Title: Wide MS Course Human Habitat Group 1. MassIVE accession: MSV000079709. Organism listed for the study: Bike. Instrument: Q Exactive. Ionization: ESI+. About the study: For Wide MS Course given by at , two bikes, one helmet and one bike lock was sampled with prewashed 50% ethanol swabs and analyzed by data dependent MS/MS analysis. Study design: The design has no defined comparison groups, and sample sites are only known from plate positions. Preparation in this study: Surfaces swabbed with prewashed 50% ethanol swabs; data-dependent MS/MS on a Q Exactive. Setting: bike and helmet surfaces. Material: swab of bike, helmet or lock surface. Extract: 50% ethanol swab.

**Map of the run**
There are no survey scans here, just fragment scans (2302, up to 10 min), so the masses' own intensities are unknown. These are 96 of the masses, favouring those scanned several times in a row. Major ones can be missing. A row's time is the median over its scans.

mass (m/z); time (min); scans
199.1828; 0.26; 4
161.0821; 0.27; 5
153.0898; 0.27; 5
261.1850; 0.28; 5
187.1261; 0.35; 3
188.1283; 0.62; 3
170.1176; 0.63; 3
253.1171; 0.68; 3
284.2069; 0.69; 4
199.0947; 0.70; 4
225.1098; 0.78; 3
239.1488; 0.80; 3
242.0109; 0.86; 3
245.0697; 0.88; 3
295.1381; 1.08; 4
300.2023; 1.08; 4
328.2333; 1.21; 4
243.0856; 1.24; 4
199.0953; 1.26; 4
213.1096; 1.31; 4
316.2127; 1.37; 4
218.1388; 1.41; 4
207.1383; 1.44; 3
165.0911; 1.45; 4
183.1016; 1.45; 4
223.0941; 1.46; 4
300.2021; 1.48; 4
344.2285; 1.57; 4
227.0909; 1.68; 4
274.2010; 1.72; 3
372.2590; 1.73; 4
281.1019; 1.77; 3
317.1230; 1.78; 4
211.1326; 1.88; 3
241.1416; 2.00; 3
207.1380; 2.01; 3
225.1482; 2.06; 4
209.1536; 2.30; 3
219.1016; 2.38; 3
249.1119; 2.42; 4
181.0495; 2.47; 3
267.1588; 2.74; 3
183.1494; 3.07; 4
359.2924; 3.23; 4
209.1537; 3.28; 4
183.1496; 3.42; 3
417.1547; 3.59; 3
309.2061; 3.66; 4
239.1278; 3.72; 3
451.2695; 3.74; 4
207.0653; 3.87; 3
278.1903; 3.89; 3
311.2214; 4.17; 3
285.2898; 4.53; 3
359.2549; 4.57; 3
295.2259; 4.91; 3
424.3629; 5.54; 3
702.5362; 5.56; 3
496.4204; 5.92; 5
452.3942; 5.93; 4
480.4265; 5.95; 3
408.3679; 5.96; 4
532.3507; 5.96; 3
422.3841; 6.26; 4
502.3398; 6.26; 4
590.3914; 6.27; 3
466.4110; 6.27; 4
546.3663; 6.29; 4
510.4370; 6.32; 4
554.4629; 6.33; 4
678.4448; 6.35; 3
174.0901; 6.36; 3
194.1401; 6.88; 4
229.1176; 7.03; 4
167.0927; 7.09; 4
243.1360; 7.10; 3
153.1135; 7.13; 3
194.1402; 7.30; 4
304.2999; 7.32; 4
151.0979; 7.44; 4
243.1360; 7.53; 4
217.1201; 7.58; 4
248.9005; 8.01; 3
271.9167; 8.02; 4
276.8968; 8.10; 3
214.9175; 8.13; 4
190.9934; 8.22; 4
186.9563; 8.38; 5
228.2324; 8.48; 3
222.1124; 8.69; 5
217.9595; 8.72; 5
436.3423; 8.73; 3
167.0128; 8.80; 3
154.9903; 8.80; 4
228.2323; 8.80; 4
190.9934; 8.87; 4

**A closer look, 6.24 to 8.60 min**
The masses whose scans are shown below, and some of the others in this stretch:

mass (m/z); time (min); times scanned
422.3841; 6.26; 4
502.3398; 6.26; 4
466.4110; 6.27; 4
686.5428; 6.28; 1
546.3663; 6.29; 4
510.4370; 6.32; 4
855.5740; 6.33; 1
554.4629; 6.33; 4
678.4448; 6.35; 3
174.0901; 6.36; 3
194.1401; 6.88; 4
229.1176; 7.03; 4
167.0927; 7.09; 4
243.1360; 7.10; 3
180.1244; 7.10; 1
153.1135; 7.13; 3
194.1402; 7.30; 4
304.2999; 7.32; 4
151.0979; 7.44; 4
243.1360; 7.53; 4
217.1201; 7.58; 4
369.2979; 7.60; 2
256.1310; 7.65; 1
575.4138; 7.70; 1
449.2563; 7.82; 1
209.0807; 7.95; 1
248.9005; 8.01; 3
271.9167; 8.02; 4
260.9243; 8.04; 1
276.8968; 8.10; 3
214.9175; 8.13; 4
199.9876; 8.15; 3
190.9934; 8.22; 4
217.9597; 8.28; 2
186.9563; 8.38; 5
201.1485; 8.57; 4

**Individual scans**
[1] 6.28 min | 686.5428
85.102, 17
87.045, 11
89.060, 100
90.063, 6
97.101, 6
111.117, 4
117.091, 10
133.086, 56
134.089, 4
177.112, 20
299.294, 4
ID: Fragment formulas: 133.086 C6H13O3+, 89.060 C4H9O2+. Tentatively CCCCCCCCCCCCCCCOCCOCCOCCOCCOCCOCCOCCOCCOCCOCCO or a related isomer (C35H72O11, [M+NH4]+). Class: Organooxygen compounds.

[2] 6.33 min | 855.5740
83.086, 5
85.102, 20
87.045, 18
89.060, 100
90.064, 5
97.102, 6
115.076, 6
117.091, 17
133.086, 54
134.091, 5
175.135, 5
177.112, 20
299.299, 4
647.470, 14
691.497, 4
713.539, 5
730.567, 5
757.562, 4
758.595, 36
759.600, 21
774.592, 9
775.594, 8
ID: Fragments with one fitting formula: 117.091 C6H13O2+, 97.102 C7H13+, 89.060 C4H9O2+, 87.045 C4H7O2+, 85.102 C6H13+. Often a marker: 89.060 (polyethylene glycol unit); isomers are possible.

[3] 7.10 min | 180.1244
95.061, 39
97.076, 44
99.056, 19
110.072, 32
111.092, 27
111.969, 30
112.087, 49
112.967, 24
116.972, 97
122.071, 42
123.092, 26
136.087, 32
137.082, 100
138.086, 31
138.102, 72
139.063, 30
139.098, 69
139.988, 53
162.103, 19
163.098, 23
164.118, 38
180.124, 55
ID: Mass differences fit NH3 to 163.098. Fragments: 139.098 C6H11N4+, 138.102 C7H12N3+, 137.082 C6H9N4+. Ion formula probably C8H14N5+.

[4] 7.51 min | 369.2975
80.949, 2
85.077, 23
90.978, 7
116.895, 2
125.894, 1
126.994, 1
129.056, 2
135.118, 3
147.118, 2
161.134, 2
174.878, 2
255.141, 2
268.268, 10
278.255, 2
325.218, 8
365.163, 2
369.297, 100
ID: Ion formula C20H42NaO4+; adduct and structure open. Another ion of the same compound would help confirm this.

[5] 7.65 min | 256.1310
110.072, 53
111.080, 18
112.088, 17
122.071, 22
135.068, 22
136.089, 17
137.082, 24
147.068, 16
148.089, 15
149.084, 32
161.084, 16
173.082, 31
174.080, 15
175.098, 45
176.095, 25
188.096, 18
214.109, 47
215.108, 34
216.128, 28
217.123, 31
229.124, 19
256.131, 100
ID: Fragments with one fitting formula: 122.071 C6H8N3+.

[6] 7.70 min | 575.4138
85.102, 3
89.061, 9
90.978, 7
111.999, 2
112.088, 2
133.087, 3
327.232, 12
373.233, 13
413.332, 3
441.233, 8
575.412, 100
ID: Ion formula probably C29H60NaO9+. Another ion of the same compound would help confirm this.

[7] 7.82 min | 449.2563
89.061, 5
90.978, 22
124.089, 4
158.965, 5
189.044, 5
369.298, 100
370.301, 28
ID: Candidate ion formulas, none certain: C20H44NaO5P2+ 0.17.

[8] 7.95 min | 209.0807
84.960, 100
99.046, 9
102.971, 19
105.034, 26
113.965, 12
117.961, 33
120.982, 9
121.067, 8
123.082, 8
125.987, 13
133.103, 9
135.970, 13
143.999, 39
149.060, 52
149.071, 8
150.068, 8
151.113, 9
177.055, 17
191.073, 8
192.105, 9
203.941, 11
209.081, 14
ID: Mass differences fit CH4O to 177.055, C2H4O2 to 149.060. Assigned ions: 177.055 C10H9O3+, 149.060 C9H9O2+, 105.034 C7H5O+. Ion C11H13O4+, likely [M+H]+ of C11H12O4; structure open. Much of the strong signal is not assigned to this ion.

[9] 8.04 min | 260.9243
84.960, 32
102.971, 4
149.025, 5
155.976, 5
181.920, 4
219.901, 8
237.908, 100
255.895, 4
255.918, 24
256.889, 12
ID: Likely inorganic or metal-containing ion.

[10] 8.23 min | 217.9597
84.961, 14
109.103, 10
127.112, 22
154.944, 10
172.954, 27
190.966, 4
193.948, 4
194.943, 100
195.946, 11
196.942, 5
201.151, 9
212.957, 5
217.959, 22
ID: Likely inorganic or metal-containing ion.

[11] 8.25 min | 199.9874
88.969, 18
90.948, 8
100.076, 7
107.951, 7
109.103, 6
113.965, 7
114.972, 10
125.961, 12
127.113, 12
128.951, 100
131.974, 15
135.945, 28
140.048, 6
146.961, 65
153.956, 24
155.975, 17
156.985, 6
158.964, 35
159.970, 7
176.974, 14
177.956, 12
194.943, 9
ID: Likely inorganic or metal-containing ion.

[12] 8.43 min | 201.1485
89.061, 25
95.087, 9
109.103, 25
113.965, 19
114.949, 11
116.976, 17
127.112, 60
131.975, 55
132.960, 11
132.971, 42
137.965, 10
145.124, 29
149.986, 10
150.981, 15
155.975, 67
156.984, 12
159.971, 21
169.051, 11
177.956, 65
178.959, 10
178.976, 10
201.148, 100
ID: Ion formula probably C11H21O3+. Much of the strong signal is not assigned to this ion.

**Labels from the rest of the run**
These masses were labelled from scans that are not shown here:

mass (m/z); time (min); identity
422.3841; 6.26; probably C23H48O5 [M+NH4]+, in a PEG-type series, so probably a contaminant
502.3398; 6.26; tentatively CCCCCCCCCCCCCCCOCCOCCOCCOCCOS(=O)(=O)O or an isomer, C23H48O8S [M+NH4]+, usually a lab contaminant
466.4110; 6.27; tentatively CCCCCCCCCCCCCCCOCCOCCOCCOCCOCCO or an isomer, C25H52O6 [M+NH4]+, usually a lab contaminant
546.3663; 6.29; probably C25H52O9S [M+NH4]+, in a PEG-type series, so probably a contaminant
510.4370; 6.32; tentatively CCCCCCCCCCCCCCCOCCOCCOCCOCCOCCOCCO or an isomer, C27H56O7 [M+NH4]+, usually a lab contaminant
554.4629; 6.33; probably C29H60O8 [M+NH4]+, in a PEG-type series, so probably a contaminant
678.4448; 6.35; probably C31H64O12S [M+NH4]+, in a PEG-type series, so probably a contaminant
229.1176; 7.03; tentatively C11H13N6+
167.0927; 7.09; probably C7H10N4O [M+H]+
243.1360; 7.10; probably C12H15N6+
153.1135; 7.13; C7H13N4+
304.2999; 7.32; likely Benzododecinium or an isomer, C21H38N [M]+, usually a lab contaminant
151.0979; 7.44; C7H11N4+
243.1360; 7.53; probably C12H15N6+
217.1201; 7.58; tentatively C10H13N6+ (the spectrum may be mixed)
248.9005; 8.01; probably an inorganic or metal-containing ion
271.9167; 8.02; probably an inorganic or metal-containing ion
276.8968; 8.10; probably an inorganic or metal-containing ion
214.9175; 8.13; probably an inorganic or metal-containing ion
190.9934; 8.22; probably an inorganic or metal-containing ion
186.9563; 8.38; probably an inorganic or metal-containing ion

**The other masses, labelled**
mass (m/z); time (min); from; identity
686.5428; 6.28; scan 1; tentatively CCCCCCCCCCCCCCCOCCOCCOCCOCCOCCOCCOCCOCCOCCOCCO or an isomer, C35H72O11 [M+NH4]+, usually a lab contaminant
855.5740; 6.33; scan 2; not assigned
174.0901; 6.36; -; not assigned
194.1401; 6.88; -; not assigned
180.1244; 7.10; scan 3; tentatively C8H14N5+
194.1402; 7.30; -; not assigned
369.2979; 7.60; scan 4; probably C20H42NaO4+
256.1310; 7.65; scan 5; not assigned
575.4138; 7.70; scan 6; tentatively C29H60NaO9+
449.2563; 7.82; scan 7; not assigned
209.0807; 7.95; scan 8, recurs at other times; probably C11H12O4 [M+H]+ (the spectrum may be mixed) (perhaps background, or a peak's tail)
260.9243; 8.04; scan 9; probably an inorganic or metal-containing ion
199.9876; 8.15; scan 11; probably an inorganic or metal-containing ion
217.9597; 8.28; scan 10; probably an inorganic or metal-containing ion
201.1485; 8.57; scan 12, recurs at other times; tentatively C11H21O3+ (the spectrum may be mixed) (perhaps background, or a peak's tail)